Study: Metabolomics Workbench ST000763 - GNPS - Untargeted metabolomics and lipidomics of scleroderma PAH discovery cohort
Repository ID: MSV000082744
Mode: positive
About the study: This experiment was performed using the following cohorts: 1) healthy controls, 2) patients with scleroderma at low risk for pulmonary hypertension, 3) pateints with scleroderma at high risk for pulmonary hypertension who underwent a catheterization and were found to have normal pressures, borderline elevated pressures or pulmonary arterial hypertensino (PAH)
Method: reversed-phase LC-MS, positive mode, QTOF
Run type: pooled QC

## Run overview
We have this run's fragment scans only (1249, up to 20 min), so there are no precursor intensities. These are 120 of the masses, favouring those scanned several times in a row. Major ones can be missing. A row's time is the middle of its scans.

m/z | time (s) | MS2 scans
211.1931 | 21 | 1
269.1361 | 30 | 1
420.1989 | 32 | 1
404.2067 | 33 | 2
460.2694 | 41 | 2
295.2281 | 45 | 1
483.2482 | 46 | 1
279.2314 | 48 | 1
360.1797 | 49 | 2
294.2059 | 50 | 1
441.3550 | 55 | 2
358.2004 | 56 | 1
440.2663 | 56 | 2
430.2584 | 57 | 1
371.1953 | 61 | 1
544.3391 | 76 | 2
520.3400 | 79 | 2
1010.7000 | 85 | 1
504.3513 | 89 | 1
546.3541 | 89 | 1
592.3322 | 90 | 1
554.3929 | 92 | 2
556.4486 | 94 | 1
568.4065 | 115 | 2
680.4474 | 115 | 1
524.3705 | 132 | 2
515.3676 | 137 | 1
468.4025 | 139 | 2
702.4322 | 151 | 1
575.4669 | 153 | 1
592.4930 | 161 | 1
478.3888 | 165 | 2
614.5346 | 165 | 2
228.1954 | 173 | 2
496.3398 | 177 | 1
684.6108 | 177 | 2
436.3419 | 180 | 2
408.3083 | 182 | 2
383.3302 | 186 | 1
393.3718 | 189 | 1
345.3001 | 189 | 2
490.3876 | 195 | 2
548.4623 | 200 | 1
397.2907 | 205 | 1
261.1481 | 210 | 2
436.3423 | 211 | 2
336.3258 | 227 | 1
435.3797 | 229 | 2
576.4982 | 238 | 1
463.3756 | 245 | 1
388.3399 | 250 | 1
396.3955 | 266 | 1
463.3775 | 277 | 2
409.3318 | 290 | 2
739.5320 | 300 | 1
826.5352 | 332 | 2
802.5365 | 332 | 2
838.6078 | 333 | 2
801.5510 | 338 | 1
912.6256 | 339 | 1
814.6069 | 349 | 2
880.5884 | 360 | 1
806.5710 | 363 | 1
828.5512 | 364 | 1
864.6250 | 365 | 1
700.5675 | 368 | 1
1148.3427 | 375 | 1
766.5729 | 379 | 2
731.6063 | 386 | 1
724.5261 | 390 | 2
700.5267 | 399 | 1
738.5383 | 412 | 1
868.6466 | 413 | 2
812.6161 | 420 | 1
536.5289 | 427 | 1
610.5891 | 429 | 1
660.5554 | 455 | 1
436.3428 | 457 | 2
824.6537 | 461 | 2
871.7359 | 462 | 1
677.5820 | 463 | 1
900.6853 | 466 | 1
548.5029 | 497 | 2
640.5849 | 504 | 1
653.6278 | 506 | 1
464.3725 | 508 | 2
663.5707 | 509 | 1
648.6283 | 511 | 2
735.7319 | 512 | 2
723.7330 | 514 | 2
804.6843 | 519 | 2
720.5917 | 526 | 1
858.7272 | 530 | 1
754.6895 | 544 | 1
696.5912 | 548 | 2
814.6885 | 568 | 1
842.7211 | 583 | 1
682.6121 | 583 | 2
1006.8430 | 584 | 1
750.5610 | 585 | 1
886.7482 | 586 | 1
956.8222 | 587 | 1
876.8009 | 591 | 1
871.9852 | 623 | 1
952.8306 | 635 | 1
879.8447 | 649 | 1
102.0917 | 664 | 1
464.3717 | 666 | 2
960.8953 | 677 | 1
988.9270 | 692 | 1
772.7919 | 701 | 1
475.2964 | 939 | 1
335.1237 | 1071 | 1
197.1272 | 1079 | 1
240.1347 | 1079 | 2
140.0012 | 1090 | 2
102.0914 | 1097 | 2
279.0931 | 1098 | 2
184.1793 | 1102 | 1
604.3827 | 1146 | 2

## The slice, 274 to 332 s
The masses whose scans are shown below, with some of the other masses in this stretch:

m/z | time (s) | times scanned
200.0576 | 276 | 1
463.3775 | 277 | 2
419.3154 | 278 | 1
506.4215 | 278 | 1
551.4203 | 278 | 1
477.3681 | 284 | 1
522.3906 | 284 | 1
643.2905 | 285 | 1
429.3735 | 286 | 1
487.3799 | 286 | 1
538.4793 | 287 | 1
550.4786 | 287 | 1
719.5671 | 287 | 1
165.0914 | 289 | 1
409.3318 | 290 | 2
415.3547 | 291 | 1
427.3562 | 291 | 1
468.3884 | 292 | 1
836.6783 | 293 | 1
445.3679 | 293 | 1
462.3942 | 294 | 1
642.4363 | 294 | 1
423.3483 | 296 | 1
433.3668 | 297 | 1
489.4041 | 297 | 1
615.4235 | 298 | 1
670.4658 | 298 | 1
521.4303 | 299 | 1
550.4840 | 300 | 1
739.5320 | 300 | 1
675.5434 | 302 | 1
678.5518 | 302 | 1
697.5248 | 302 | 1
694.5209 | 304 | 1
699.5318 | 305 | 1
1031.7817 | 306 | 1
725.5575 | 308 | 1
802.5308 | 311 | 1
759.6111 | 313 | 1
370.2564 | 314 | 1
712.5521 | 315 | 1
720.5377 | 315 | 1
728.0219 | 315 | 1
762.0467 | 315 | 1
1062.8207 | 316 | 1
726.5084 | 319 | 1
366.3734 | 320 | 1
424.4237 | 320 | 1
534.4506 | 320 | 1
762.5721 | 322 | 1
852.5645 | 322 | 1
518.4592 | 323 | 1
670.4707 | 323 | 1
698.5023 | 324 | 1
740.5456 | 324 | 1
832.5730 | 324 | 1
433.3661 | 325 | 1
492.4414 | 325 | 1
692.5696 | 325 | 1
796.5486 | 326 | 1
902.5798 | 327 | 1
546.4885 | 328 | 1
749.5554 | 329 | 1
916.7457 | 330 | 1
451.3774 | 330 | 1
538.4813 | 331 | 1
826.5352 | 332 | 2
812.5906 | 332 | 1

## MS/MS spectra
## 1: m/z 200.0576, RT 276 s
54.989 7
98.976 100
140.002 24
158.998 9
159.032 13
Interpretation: Reads as calcium adduct ion (CaC7H14NO3+).

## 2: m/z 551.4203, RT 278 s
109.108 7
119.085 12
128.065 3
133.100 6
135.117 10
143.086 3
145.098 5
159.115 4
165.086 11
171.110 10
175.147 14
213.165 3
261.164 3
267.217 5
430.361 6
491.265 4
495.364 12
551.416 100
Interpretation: Fragments with one fitting formula: 143.086 C11H11+, 135.117 C10H15+. No formula scored well. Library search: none.

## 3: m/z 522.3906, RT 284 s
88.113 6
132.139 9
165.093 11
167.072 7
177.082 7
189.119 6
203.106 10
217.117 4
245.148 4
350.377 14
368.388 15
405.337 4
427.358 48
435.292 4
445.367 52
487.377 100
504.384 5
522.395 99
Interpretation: Tentatively the lipid LPE O-22:1 (C27H56NO6P, [M+H]+). This scan alone may not settle the call.
Annotated peaks:
- 522.395 C27H57NO6P+ (precursor)
- 504.384 C27H55NO5P+ loss of H2O
- 405.337 C26H45O3+
- 368.388 C24H50NO+
- 350.377 C24H48N+
- 203.106 C13H15O2+
- 132.139 C7H18NO+
- 88.113 C5H14N+

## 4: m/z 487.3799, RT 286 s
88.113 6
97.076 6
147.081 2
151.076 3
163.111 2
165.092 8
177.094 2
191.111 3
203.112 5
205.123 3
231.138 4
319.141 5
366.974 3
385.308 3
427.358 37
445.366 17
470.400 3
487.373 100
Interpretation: Precursor loses C2H4O2 to 427.358. Fragments with one fitting formula: 165.092 C10H13O2+, 97.076 C5H9N2+. No formula scored well. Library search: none.

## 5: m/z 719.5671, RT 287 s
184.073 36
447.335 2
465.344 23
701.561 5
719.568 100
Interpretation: Ion C39H80N2O7P+, likely [M+H]+ of C39H79N2O7P; structure open.
Annotated peaks:
- 719.568 C39H80N2O7P+ (precursor)
- 701.561 C39H78N2O6P+ loss of H2O
- 465.344 C23H50N2O5P+
- 184.073 C5H15NO4P+

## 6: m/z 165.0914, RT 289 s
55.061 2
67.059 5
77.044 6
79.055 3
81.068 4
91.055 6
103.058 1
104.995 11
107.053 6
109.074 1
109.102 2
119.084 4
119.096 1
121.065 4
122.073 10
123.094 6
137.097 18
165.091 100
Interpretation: Ion C10H13O2+, likely [M+H]+ of C10H12O2; structure open. This scan alone may not settle the call.
Annotated peaks:
- 165.091 C10H13O2+ (precursor)
- 137.097 C9H13O+ loss of CO
- 122.073 C8H10O+•
- 121.065 C8H9O+ loss of C2H4O
- 109.102 C8H13+ loss of C2O2
- 91.055 C7H7+ loss of C3H6O2
- 79.055 C6H7+ loss of C4H6O2
Possible structures for C10H12O2 [M+H]+ (probability):
- (2,3,5-trimethylphenyl) formate, Cc1cc(C)c(C)c(OC=O)c1 (0.14)
- 4-methyl-2-(2-methylpropylidene)cyclopent-4-ene-1,3-dione, CC1=CC(=O)C(=CC(C)C)C1=O (0.07)
- CC1=C2CCC(C)C=C2OC1=O (0.06)
- something else (0.73)

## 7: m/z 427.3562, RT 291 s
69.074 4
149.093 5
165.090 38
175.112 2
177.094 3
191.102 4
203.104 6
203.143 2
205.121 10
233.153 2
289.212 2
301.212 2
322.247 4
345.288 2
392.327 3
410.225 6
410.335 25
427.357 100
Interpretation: Best ion formula, uncertain: C29H47O2+. This scan alone may not settle the call.

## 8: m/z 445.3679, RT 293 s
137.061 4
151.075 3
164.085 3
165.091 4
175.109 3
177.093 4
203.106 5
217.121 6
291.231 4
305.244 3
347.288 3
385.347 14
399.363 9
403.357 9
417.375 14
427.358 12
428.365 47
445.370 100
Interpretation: Ion formula C29H49O3+; adduct and structure open.
Annotated peaks:
- 445.370 C29H49O3+ (precursor)
- 428.365 C29H48O2+•
- 427.358 C29H47O2+ loss of H2O
- 417.375 C28H49O2+ loss of CO
- 403.357 C27H47O2+ loss of C2H2O
- 399.363 C28H47O+ loss of CH2O2
- 385.347 C27H45O+ loss of C2H4O2
- 291.231 C19H31O2+
- 203.106 C13H15O2+
- 165.091 C10H13O2+
- 137.061 C8H9O2+

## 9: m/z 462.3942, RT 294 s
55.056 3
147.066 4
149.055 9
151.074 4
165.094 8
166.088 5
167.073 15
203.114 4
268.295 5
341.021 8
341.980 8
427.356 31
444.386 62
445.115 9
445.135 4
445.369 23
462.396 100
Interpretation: Ion formula C29H52NO3+; adduct and structure open. Another ion of the same compound would help confirm this.
Annotated peaks:
- 462.396 C29H52NO3+ (precursor)
- 445.369 C29H49O3+ loss of NH3
- 444.386 C29H50NO2+ loss of H2O
- 427.356 C29H47O2+ loss of H2O + NH3
- 166.088 C9H12NO2+

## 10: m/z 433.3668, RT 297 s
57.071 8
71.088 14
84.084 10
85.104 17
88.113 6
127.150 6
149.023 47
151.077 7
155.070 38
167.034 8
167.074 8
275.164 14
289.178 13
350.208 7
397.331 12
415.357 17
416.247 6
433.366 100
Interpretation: Best ion formula, uncertain: C28H49O3+.

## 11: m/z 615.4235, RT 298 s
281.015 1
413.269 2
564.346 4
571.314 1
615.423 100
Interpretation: Best ion formula, uncertain: C35H60NaO7+. Another ion of the same compound would help confirm this.

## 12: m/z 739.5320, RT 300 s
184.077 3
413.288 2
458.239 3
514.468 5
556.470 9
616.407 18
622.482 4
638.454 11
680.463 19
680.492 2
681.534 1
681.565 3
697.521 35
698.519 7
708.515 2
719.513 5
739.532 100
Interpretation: Precursor loses C2H2O to 697.521, C3H9N to 680.463. No formula scored well. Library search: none.

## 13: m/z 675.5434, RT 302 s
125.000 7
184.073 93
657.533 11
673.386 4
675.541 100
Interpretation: Fragments are those of a sphingomyelin. Mass fits SM 32:1;O2, C37H75N2O6P, as [M+H]+. Sum composition; the individual chains are not resolved.
Annotated peaks:
- 675.541 C37H76N2O6P+ (precursor)
- 657.533 C37H74N2O5P+ loss of H2O
- 184.073 C5H15NO4P+
- 125.000 C2H6O4P+

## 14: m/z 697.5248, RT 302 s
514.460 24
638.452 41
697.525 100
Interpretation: Elutes with scan 13, and together they fit one molecule, C37H75N2O6P, as [M+H]+ there and [M+Na]+ here. [M+Na]+ of SM 32:1;O2, C37H75N2O6P.
Annotated peaks:
- 697.525 C37H75N2NaO6P+ (precursor)
- 638.452 C34H66NNaO6P+ loss of C3H9N

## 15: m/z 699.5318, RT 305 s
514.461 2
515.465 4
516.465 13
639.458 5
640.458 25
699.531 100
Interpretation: Tentatively the lipid SM 32:1;O2 (C37H75N2O6P, [M+Na]+). The selected precursor is its M+2 isotope peak.

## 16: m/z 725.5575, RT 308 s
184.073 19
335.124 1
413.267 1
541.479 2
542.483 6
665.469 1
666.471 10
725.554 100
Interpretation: Formula candidates: C41H78N2O6P+ 0.17. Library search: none.

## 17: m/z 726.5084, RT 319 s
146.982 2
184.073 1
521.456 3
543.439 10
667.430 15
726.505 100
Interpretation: [M+Na]+ of PC 30:1, C38H74NO8P.
Annotated peaks:
- 726.505 C38H74NNaO8P+ (precursor)
- 667.430 C35H65NaO8P+ loss of C3H9N
- 146.982 C2H5NaO4P+

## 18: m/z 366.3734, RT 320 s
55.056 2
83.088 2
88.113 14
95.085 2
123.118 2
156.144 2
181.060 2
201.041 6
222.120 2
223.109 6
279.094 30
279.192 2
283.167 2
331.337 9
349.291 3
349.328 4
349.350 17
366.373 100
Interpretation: Best ion formula, uncertain: C24H48NO+.

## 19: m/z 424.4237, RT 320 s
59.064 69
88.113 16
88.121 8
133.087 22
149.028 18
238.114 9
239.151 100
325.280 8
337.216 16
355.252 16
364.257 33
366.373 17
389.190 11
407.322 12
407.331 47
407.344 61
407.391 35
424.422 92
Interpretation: Fragments with one fitting formula: 133.087 C6H13O3+, 88.113 C5H14N+. Possible markers: 133.087 (polyethylene glycol unit). No formula scored well. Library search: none.

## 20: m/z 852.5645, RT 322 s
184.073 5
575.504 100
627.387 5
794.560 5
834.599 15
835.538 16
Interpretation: Ion C43H83NO13P+, likely [M+NH4]+ of C43H79O13P; structure open.
Annotated peaks:
- 835.538 C43H80O13P+ loss of NH3
- 627.387 C30H60O11P+
- 575.504 C37H67O4+
- 184.073 C5H15NO4P+

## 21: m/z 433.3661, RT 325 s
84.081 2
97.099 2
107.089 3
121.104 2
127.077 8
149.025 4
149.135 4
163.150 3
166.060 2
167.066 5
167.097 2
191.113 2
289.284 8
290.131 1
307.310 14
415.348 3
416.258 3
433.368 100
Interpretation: Fragments with one fitting formula: 84.081 C5H10N+. No formula scored well. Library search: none.

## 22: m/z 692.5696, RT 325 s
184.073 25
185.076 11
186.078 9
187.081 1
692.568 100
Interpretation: Formula candidates: C37H79N3O6P+ 0.15. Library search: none.

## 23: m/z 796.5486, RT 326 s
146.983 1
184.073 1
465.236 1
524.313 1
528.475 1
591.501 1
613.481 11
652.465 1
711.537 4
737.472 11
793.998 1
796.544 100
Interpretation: [M+Na]+ of PC 34:2;O, C42H80NO9P.
Annotated peaks:
- 796.544 C42H80NNaO9P+ (precursor)
- 737.472 C39H71NaO9P+ loss of C3H9N
- 652.465 C35H68NNaO6P+
- 528.475 C33H63NNaO2+
- 524.313 C26H48NNaO6P+
- 465.236 C23H39NaO6P+
- 146.983 C2H5NaO4P+

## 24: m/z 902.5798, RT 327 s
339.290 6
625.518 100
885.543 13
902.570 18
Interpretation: Ion C47H85NO13P+, likely [M+NH4]+ of C47H81O13P; structure open.
Annotated peaks:
- 902.570 C47H85NO13P+ (precursor)
- 339.290 C21H39O3+

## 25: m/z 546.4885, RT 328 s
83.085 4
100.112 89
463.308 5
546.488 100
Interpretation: Formula candidates: C35H64NO3+ 0.82. If right, neutral C35H63NO3, [M+H]+. Assuming C35H64NO3+: peaks explained: 100.112 C6H14N+, 83.085 C6H11+. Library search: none.

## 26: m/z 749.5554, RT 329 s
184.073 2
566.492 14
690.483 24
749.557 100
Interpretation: Ion C41H79N2NaO6P+, likely [M+Na]+ of C41H79N2O6P; structure open.
Annotated peaks:
- 749.557 C41H79N2NaO6P+ (precursor)
- 690.483 C38H70NNaO6P+ loss of C3H9N

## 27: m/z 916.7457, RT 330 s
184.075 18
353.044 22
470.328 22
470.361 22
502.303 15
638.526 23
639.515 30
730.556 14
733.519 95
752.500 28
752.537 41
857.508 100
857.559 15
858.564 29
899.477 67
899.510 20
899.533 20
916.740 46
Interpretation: Best ion formula, uncertain: C58H100NaO6+. The selected precursor is its M+1 isotope peak.

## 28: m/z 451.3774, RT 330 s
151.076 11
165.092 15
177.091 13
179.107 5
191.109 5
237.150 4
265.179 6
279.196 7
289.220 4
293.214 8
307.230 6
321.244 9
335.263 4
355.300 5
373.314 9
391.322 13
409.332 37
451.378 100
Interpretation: Best ion formula, uncertain: C28H51O4+. This scan alone may not settle the call.
Annotated peaks:
- 451.378 C28H51O4+ (precursor)
- 409.332 C25H45O4+ loss of C3H6
- 391.322 C25H43O3+ loss of C3H8O
- 355.300 C25H39O+
- 321.244 C20H33O3+
- 279.196 C17H27O3+
- 265.179 C16H25O3+
- 237.150 C14H21O3+
- 179.107 C11H15O2+
- 177.091 C11H13O2+
- 165.092 C10H13O2+
- 151.076 C9H11O2+

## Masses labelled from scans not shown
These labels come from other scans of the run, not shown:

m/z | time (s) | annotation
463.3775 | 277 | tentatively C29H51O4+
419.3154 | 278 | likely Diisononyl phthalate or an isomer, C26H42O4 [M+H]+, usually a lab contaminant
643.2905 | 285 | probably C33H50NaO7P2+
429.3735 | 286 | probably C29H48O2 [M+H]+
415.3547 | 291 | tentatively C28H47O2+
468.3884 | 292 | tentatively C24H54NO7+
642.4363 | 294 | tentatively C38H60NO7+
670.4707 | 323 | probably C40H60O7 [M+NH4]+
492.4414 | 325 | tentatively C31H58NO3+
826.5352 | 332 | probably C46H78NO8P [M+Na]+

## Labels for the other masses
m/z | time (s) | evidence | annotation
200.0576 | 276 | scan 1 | probably a calcium adduct ion
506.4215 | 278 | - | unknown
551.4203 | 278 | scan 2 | unknown
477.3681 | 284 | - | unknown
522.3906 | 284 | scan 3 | tentatively LPE O-22:1, C27H56NO6P [M+H]+
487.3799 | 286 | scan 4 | unknown
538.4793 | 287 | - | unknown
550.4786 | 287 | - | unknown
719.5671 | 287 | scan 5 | probably C39H79N2O7P [M+H]+
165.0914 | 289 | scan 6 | probably C10H12O2 [M+H]+
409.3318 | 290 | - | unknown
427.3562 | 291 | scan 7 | tentatively C29H47O2+
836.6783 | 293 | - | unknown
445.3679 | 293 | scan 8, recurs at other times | C29H49O3+ (perhaps background, or a peak's tail)
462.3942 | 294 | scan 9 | probably C29H52NO3+
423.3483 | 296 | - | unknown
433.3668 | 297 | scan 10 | tentatively C28H49O3+
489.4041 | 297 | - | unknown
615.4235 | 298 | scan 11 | tentatively C35H60NaO7+
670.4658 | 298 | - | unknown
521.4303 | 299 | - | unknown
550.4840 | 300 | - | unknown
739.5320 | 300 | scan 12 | unknown
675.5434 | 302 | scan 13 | SM 32:1;O2, C37H75N2O6P [M+H]+
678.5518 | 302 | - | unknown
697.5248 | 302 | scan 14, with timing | probably [M+Na]+ of the molecule that gives 675.5434 (SM 32:1;O2)
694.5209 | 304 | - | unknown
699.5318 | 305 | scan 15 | perhaps an isotope peak of C37H75N2NaO6P+
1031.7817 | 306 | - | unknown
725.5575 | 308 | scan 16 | unknown
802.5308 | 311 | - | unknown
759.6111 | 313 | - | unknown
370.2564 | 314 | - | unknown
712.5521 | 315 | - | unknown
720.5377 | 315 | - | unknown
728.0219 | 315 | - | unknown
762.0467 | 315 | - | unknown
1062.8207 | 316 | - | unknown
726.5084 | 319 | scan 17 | PC 30:1, C38H74NO8P [M+Na]+
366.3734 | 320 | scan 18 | tentatively C24H48NO+
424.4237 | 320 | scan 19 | unknown
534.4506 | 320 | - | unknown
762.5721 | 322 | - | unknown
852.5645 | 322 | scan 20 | probably C43H79O13P [M+NH4]+
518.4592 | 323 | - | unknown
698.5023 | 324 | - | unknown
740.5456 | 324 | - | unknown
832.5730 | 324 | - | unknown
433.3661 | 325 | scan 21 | unknown
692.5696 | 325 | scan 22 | unknown
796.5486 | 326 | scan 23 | PC 34:2;O, C42H80NO9P [M+Na]+
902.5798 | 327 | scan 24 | probably C47H81O13P [M+NH4]+
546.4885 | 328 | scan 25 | unknown
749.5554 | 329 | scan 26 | probably C41H79N2O6P [M+Na]+
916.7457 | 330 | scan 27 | perhaps an isotope peak of C58H100NaO6+
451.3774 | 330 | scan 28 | tentatively C28H51O4+
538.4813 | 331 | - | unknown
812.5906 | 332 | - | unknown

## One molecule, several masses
- At 302 s, 2 masses probably come from one molecule, SM 32:1;O2 (C37H75N2O6P): 675.5434 [M+H]+ and 697.5248 [M+Na]+.